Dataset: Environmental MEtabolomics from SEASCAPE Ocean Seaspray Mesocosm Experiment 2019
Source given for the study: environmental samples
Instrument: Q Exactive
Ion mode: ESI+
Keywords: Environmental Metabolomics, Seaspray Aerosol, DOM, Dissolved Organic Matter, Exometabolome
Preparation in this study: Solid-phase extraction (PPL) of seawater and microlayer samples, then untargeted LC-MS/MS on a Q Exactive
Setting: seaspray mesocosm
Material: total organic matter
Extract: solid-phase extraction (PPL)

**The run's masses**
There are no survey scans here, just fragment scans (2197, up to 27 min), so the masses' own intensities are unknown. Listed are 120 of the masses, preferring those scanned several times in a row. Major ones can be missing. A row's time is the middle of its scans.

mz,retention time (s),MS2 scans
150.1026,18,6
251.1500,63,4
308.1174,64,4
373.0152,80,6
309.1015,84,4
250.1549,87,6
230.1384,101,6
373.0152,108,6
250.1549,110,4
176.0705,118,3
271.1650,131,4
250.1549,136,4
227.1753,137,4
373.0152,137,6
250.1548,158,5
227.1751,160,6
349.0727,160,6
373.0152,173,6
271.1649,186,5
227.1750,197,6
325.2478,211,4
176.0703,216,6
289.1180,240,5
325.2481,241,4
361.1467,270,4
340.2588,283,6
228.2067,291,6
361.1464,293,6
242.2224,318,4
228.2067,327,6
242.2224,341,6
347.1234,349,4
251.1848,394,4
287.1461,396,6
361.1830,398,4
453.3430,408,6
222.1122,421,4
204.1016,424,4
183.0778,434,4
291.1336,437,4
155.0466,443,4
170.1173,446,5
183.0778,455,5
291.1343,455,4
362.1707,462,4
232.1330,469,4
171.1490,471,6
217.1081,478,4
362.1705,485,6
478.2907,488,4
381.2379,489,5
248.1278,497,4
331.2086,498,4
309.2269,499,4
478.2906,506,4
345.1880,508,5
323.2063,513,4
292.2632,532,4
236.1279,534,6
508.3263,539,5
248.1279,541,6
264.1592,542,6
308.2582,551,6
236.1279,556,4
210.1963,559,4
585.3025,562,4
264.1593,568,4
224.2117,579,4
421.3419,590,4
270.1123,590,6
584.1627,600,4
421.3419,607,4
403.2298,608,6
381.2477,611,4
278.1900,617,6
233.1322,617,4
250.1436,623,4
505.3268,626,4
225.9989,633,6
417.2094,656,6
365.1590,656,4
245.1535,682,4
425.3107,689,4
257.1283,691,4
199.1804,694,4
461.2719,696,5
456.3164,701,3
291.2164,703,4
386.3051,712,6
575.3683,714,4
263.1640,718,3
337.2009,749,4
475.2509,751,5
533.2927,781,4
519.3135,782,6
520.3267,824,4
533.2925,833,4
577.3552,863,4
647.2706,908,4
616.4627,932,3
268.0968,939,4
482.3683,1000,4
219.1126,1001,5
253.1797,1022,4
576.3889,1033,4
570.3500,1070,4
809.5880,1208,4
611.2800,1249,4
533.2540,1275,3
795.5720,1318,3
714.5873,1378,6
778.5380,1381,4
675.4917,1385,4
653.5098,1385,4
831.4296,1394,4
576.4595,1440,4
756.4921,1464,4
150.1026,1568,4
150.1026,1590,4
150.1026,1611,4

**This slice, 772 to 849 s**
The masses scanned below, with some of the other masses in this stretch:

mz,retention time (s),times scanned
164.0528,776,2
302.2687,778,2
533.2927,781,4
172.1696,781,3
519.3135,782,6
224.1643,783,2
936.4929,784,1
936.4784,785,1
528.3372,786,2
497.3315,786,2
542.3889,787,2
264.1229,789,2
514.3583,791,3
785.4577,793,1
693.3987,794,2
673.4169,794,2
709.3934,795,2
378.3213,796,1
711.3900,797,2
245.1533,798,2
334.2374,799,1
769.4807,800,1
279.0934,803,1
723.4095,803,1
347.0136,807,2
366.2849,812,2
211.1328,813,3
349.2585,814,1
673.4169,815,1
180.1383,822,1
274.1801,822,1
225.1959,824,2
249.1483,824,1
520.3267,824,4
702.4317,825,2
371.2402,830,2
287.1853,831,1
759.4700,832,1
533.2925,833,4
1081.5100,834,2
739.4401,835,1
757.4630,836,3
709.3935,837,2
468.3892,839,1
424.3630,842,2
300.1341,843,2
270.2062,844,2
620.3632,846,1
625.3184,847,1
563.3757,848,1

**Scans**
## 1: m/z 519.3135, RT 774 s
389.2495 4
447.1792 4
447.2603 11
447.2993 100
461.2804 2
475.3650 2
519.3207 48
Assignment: Best ion formula, uncertain: C24H48NaO10+.

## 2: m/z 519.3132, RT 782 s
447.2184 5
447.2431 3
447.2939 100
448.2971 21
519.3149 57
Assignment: Ion C24H48NaO10+, likely [M+Na]+ of C24H48O10; structure open.
Peak formulas, by exact mass: 447.2184 C19H36NaO10+ loss of C5H12; 519.3149 C24H48NaO10+ (precursor)
Possible structures for C24H48O10 [M+Na]+ (probability): CC(O)COC(C)COC(C)COC(C)COC(C)COC(C)COC(C)COCCC(=O)O 22%; CC(O)COC(C)COC(C)COC(C)COC(C)COC(C)COC(C)COC(C)C(=O)O (in silico) 4%; CCCCCCCOCCOCCOCCOCCOCCOCCOCCOCCC(=O)O 3%; CC(CO)OCC(C)OCC(C)OCC(C)OCC(C)OCC(C)OCC(C)OCCC(=O)O (in silico) 3%; something else 68%

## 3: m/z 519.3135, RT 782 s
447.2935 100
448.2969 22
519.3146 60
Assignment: Ion C24H48NaO10+, likely [M+Na]+ of C24H48O10; structure open. Likely class: Carboxylic acids and derivatives.
Possible structures for C24H48O10 [M+Na]+ (probability): CC(O)COC(C)COC(C)COC(C)COC(C)COC(C)COC(C)COCCC(=O)O 22%; CC(O)COC(C)COC(C)COC(C)COC(C)COC(C)COC(C)COC(C)C(=O)O (in silico) 4%; CCCCCCCOCCOCCOCCOCCOCCOCCOCCOCCC(=O)O 3%; CC(CO)OCC(C)OCC(C)OCC(C)OCC(C)OCC(C)OCC(C)OCCC(=O)O (in silico) 3%; something else 68%

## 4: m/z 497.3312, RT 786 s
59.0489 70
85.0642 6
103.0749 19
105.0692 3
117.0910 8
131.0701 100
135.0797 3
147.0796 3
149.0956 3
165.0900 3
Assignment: Comes out with scan 2, and the two masses fit one molecule, C24H48O10, as [M+Na]+ there and [M+H]+ here. That would make the ion C24H49O10+.
Peak formulas, by exact mass: 59.0489 C3H7O+; 85.0642 C5H9O+; 103.0749 C5H11O2+; 117.0910 C6H13O2+; 131.0701 C6H11O3+

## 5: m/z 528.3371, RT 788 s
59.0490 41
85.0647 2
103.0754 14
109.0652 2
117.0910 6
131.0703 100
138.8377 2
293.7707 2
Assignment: Ion C24H50NO11+, likely [M+NH4]+ of C24H46O11; structure open.
Peak formulas, by exact mass: 59.0490 C3H7O+; 103.0754 C5H11O2+; 117.0910 C6H13O2+; 131.0703 C6H11O3+

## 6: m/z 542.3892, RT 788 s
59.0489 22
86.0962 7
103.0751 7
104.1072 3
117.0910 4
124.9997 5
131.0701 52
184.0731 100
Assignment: Fragments with one fitting formula: 131.0701 C6H11O3+, 103.0751 C5H11O2+, 86.0962 C5H12N+, 59.0489 C3H7O+.

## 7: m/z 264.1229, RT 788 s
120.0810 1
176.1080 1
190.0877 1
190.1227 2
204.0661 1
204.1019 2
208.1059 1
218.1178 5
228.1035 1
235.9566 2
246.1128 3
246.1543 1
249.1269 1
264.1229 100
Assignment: Ion C14H18NO4+, likely [M+H]+ of C14H17NO4; structure open.
Peak formulas, by exact mass: 120.0810 C8H10N+ loss of C6H8O4; 190.1227 C12H16NO+ loss of C2H2O3; 204.0661 C11H10NO3+ loss of C3H8O; 204.1019 C12H14NO2+ loss of C2H4O2; 218.1178 C13H16NO2+ loss of CH2O2; 246.1128 C14H16NO3+ loss of H2O; 264.1229 C14H18NO4+ (precursor)

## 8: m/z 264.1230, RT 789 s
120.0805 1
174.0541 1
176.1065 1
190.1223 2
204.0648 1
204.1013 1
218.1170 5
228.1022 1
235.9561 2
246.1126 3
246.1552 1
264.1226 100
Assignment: Ion C14H18NO4+, likely [M+H]+ of C14H17NO4; structure open.
Peak formulas, by exact mass: 120.0805 C8H10N+ loss of C6H8O4; 174.0541 C10H8NO2+ loss of C4H10O2; 176.1065 C11H14NO+ loss of C3H4O3; 190.1223 C12H16NO+ loss of C2H2O3; 204.0648 C11H10NO3+ loss of C3H8O; 204.1013 C12H14NO2+ loss of C2H4O2; 218.1170 C13H16NO2+ loss of CH2O2; 228.1022 C14H14NO2+ loss of 2 H2O; 246.1126 C14H16NO3+ loss of H2O; 264.1226 C14H18NO4+ (precursor)

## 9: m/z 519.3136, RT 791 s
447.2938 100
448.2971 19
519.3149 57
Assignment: Ion C24H48NaO10+, likely [M+Na]+ of C24H48O10; structure open.
Possible structures for C24H48O10 [M+Na]+ (probability): CC(O)COC(C)COC(C)COC(C)COC(C)COC(C)COC(C)COCCC(=O)O 22%; CC(O)COC(C)COC(C)COC(C)COC(C)COC(C)COC(C)COC(C)C(=O)O (in silico) 4%; CCCCCCCOCCOCCOCCOCCOCCOCCOCCOCCC(=O)O 3%; CC(CO)OCC(C)OCC(C)OCC(C)OCC(C)OCC(C)OCC(C)OCCC(=O)O (in silico) 3%; something else 68%

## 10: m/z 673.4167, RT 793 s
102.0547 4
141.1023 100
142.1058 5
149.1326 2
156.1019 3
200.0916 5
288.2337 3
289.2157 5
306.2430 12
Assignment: Fragments with one fitting formula: 141.1023 C7H13N2O+. Formula candidates: C36H57N4O8+, score 0.20.

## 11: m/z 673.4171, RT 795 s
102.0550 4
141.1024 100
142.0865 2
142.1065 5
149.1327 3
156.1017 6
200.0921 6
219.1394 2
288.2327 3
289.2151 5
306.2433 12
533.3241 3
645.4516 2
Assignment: Fragments with one fitting formula: 156.1017 C8H14NO2+, 141.1024 C7H13N2O+.

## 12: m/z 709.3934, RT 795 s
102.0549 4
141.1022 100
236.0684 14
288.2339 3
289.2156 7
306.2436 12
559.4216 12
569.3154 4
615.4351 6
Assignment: Fragments with one fitting formula: 141.1022 C7H13N2O+. Formula candidates: C33H61N2O12S+, score 0.25.

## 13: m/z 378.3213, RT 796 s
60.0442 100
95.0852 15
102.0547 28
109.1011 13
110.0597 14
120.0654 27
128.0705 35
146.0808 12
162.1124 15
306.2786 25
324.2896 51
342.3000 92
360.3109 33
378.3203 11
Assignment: Composition C20H44NO5+; not identified further.
Peak formulas, by exact mass: 60.0442 C2H6NO+; 95.0852 C7H11+; 102.0547 C4H8NO2+; 109.1011 C8H13+; 110.0597 C6H8NO+; 120.0654 C4H10NO3+; 128.0705 C6H10NO2+; 146.0808 C6H12NO3+; 162.1124 C7H16NO3+; 306.2786 C20H36NO+; 324.2896 C20H38NO2+ loss of 3 H2O; 342.3000 C20H40NO3+ loss of 2 H2O; 360.3109 C20H42NO4+ loss of H2O; 378.3203 C20H44NO5+ (precursor)

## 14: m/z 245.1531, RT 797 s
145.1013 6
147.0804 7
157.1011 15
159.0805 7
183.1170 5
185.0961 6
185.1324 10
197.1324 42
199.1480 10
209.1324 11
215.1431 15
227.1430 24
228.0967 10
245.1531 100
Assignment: Composition C16H21O2+; not identified further.
Peak formulas, by exact mass: 145.1013 C11H13+ loss of C5H8O2; 147.0804 C10H11O+ loss of C6H10O; 157.1011 C12H13+ loss of C4H8O2; 159.0805 C11H11O+ loss of C5H10O; 183.1170 C14H15+ loss of C2H6O2; 185.0961 C13H13O+ loss of C3H8O; 185.1324 C14H17+ loss of C2H4O2; 197.1324 C15H17+ loss of CH4O2; 199.1480 C15H19+ loss of CH2O2; 209.1324 C16H17+ loss of 2 H2O; 215.1431 C15H19O+ loss of CH2O; 227.1430 C16H19O+ loss of H2O; 245.1531 C16H21O2+ (precursor)

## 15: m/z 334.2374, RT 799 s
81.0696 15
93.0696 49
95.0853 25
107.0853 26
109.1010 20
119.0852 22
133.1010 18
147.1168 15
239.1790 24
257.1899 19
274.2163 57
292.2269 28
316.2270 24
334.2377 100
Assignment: Ion C20H32NO3+, likely [M+H]+ of C20H31NO3; structure open. Likely class: Steroids and steroid derivatives.
Peak formulas, by exact mass: 81.0696 C6H9+; 93.0696 C7H9+; 95.0853 C7H11+; 107.0853 C8H11+; 109.1010 C8H13+; 119.0852 C9H11+; 133.1010 C10H13+; 147.1168 C11H15+ loss of C9H17NO3; 239.1790 C18H23+; 257.1899 C18H25O+ loss of C2H7NO2; 274.2163 C18H28NO+ loss of C2H4O2; 292.2269 C18H30NO2+ loss of C2H2O; 316.2270 C20H30NO2+ loss of H2O; 334.2377 C20H32NO3+ (precursor)

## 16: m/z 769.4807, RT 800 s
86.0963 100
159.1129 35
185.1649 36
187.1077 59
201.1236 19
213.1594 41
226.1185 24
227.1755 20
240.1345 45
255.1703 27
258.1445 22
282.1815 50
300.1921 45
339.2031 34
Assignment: Ion C36H65N8O10+, likely [M+H]+ of C36H64N8O10; structure open.
Peak formulas, by exact mass: 86.0963 C5H12N+; 159.1129 C7H15N2O2+; 185.1649 C10H21N2O+; 187.1077 C8H15N2O3+; 201.1236 C9H17N2O3+; 213.1594 C11H21N2O2+; 226.1185 C10H16N3O3+; 227.1755 C12H23N2O2+; 240.1345 C11H18N3O3+; 255.1703 C13H23N2O3+; 258.1445 C11H20N3O4+; 282.1815 C14H24N3O3+

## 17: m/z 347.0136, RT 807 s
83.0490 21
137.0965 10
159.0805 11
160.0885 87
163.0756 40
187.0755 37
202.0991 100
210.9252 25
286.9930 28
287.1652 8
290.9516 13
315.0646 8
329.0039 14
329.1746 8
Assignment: Neutral losses: H2O to 329.0039, C4H8 to 290.9516, C2H4O2 to 286.9930. Fragments with one fitting formula: 137.0965 C9H13O+, 83.0490 C5H7O+.

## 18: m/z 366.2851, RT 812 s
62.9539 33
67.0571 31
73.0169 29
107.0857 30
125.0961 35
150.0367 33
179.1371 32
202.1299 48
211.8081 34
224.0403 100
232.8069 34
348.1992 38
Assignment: Composition C18H40NO6+; not identified further. This scan alone may not settle the call.

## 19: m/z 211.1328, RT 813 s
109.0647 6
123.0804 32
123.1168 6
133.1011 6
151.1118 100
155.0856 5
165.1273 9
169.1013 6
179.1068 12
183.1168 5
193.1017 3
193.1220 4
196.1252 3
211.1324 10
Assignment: Composition C12H19O3+; not identified further.
Peak formulas, by exact mass: 109.0647 C7H9O+ loss of C5H10O2; 123.0804 C8H11O+ loss of C4H8O2; 123.1168 C9H15+ loss of C3H4O3; 133.1011 C10H13+ loss of C2H6O3; 151.1118 C10H15O+ loss of C2H4O2; 165.1273 C11H17O+ loss of CH2O2; 179.1068 C11H15O2+ loss of CH4O; 211.1324 C12H19O3+ (precursor)

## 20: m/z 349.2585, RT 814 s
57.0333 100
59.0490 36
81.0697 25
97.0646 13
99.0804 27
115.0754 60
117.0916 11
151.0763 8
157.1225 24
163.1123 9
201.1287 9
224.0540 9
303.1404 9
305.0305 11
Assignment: Composition C18H37O6+; not identified further.
Peak formulas, by exact mass: 57.0333 C3H5O+; 59.0490 C3H7O+; 81.0697 C6H9+; 97.0646 C6H9O+; 99.0804 C6H11O+; 115.0754 C6H11O2+; 117.0916 C6H13O2+; 157.1225 C9H17O2+ loss of C9H20O4; 163.1123 C11H15O+

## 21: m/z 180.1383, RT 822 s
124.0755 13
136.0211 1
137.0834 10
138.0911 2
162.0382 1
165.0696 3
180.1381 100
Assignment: Composition C11H18NO+; not identified further.
Peak formulas, by exact mass: 124.0755 C7H10NO+ loss of C4H8; 137.0834 C8H11NO+•; 138.0911 C8H12NO+ loss of C3H6; 180.1381 C11H18NO+ (precursor)

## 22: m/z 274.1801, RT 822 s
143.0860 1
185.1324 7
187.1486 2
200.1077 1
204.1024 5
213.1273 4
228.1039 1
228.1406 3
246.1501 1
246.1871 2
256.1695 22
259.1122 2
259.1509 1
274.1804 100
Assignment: Composition C17H24NO2+; not identified further.
Peak formulas, by exact mass: 143.0860 C11H11+ loss of C6H13NO2; 185.1324 C14H17+ loss of C3H7NO2; 187.1486 C14H19+ loss of C3H5NO2; 200.1077 C13H14NO+ loss of C4H10O; 204.1024 C12H14NO2+ loss of C5H10; 213.1273 C15H17O+ loss of C2H7NO; 256.1695 C17H22NO+ loss of H2O; 274.1804 C17H24NO2+ (precursor)
Possible structures for C17H23NO2 [M+H]+ (probability): C=C1CCCC2(C)C=C3C(=C(C)C(=O)N3CCO)CC12 25%; something else 75%

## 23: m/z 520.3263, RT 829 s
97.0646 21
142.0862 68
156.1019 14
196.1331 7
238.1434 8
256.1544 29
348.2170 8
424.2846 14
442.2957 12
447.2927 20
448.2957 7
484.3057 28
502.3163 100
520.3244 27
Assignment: Composition C29H46NO7+; not identified further.
Peak formulas, by exact mass: 97.0646 C6H9O+; 142.0862 C7H12NO2+; 156.1019 C8H14NO2+; 196.1331 C11H18NO2+; 238.1434 C13H20NO3+; 256.1544 C13H22NO4+; 348.2170 C20H30NO4+ loss of C9H16O3; 424.2846 C27H38NO3+; 442.2957 C27H40NO4+ loss of C2H6O3; 484.3057 C29H42NO5+ loss of 2 H2O; 502.3163 C29H44NO6+ loss of H2O; 520.3244 C29H46NO7+ (precursor)

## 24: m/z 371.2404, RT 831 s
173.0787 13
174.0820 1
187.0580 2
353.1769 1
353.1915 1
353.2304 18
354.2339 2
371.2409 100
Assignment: Ion C18H36NaO6+, likely [M+Na]+ of C18H36O6; structure open.
Peak formulas, by exact mass: 173.0787 C6H14NaO4+ loss of C12H22O2; 187.0580 C6H12NaO5+ loss of C12H24O; 353.2304 C18H34NaO5+ loss of H2O; 371.2409 C18H36NaO6+ (precursor)

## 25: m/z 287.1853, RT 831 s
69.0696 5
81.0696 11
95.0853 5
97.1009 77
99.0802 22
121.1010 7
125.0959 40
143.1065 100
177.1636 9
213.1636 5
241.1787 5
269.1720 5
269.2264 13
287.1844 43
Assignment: Composition C15H27O5+; not identified further.
Peak formulas, by exact mass: 69.0696 C5H9+; 81.0696 C6H9+; 95.0853 C7H11+ loss of C8H16O5; 97.1009 C7H13+ loss of C8H14O5; 99.0802 C6H11O+ loss of C9H16O4; 121.1010 C9H13+ loss of C6H14O5; 125.0959 C8H13O+ loss of C7H14O4; 143.1065 C8H15O2+ loss of C7H12O3; 177.1636 C13H21+ loss of C2H6O5; 241.1787 C14H25O3+ loss of CH2O2; 287.1844 C15H27O5+ (precursor)

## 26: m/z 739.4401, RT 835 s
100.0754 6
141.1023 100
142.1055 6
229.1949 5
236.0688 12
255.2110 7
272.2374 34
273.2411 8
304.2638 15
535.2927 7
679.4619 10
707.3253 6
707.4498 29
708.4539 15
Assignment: Fragments with one fitting formula: 141.1023 C7H13N2O+, 100.0754 C5H10NO+.

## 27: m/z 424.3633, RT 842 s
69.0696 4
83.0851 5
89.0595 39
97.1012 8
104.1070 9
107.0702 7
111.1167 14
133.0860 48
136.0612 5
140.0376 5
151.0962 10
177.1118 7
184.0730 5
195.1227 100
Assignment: Ion C22H50NO6+, likely [M+NH4]+ of C22H46O6; structure open.
Peak formulas, by exact mass: 69.0696 C5H9+; 83.0851 C6H11+; 97.1012 C7H13+; 107.0702 C4H11O3+; 111.1167 C8H15+; 151.0962 C6H15O4+; 195.1227 C8H19O5+

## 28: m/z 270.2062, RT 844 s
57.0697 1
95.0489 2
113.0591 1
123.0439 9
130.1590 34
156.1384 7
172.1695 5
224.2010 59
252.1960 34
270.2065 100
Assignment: Ion C15H28NO3+, likely [M+H]+ of C15H27NO3; structure open.
Peak formulas, by exact mass: 123.0439 C7H7O2+; 130.1590 C8H20N+ loss of C7H8O3; 156.1384 C9H18NO+ loss of C6H10O2; 172.1695 C10H22NO+ loss of C5H6O2; 224.2010 C14H26NO+ loss of CH2O2; 252.1960 C15H26NO2+ loss of H2O; 270.2065 C15H28NO3+ (precursor)

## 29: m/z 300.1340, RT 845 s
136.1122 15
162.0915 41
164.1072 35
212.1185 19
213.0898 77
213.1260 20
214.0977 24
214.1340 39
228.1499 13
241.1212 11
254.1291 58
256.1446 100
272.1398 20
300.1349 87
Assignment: Ion C16H18N3O3+, likely [M+H]+ of C16H17N3O3; structure open.
Peak formulas, by exact mass: 136.1122 C9H14N+ loss of C7H4N2O3; 162.0915 C10H12NO+ loss of C6H6N2O2; 164.1072 C10H14NO+ loss of C6H4N2O2; 212.1185 C13H14N3+ loss of C3H4O3; 213.0898 C12H11N3O+•; 213.1260 C13H15N3+•; 214.0977 C12H12N3O+ loss of C4H6O2; 214.1340 C13H16N3+ loss of C3H2O3; 228.1499 C14H18N3+ loss of C2O3; 254.1291 C15H16N3O+ loss of CH2O2; 256.1446 C15H18N3O+ loss of CO2; 272.1398 C15H18N3O2+ loss of CO; 300.1349 C16H18N3O3+ (precursor)

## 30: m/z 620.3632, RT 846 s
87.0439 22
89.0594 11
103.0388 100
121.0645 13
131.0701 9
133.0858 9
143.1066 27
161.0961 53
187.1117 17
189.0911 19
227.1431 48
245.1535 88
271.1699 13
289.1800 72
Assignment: Ion C30H54NO12+, likely [M+NH4]+ of C30H50O12; structure open. Likely class: Benzene and substituted derivatives.
Peak formulas, by exact mass: 87.0439 C4H7O2+; 89.0594 C4H9O2+; 103.0388 C4H7O3+; 121.0645 C8H9O+; 131.0701 C6H11O3+; 133.0858 C6H13O3+; 143.1066 C8H15O2+; 161.0961 C11H13O+; 187.1117 C13H15O+; 189.0911 C12H13O2+; 227.1431 C16H19O+; 245.1535 C16H21O2+; 271.1699 C18H23O2+; 289.1800 C18H25O3+

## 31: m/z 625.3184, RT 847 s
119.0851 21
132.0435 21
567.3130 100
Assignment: Appears at about the same time as scan 30, and together they fit one molecule, C30H50O12, as [M+NH4]+ there and [M+Na]+ here. That would make the ion C30H50NaO12+.
Peak formulas, by exact mass: 119.0851 C9H11+; 567.3130 C28H48NaO10+ loss of C2H2O2

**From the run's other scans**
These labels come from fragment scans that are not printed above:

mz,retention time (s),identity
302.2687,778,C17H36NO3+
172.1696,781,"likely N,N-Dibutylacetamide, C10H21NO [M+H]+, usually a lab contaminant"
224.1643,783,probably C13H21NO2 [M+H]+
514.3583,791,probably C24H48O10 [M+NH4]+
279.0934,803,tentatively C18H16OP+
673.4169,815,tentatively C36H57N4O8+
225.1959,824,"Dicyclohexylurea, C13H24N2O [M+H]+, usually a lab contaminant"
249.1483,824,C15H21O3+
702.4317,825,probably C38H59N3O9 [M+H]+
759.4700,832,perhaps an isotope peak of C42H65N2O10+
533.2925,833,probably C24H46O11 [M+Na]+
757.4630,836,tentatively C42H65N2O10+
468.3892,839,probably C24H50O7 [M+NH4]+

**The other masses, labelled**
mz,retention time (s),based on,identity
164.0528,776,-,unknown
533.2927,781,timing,probably [M+Na]+ of the molecule that gives 528.3372 (C24H46O11)
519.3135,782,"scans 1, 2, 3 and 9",probably C24H48O10 [M+Na]+
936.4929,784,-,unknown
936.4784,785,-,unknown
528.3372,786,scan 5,probably C24H46O11 [M+NH4]+
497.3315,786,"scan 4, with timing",probably [M+H]+ of the molecule that gives 519.3135 (C24H48O10)
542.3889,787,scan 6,unknown
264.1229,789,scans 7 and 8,probably C14H17NO4 [M+H]+
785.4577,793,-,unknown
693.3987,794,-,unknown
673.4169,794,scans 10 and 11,unknown
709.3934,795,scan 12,unknown
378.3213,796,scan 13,C20H44NO5+
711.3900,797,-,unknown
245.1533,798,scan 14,C16H21O2+
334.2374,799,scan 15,probably C20H31NO3 [M+H]+
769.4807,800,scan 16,probably C36H64N8O10 [M+H]+
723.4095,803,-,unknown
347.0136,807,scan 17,unknown
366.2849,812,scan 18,probably C18H40NO6+
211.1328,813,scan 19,C12H19O3+
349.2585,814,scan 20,C18H37O6+
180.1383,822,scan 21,C11H18NO+
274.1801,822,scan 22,C17H24NO2+
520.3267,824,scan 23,C29H46NO7+
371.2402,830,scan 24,probably C18H36O6 [M+Na]+
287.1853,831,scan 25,C15H27O5+
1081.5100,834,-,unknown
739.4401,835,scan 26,unknown
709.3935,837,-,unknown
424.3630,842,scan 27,probably C22H46O6 [M+NH4]+
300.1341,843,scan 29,probably C16H17N3O3 [M+H]+
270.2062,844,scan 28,probably C15H27NO3 [M+H]+
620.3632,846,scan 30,probably C30H50O12 [M+NH4]+
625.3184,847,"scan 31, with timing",probably [M+Na]+ of the molecule that gives 620.3632 (C30H50O12)
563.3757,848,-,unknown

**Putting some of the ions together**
- At 782 s, 2 masses probably come from one molecule, C24H48O10: 519.3135 [M+Na]+ and 497.3315 [M+H]+.
- At 786 s, 2 masses probably come from one molecule, C24H46O11: 528.3372 [M+NH4]+ and 533.2927 [M+Na]+.
- At 846 s, 2 masses probably come from one molecule, C30H50O12: 620.3632 [M+NH4]+ and 625.3184 [M+Na]+.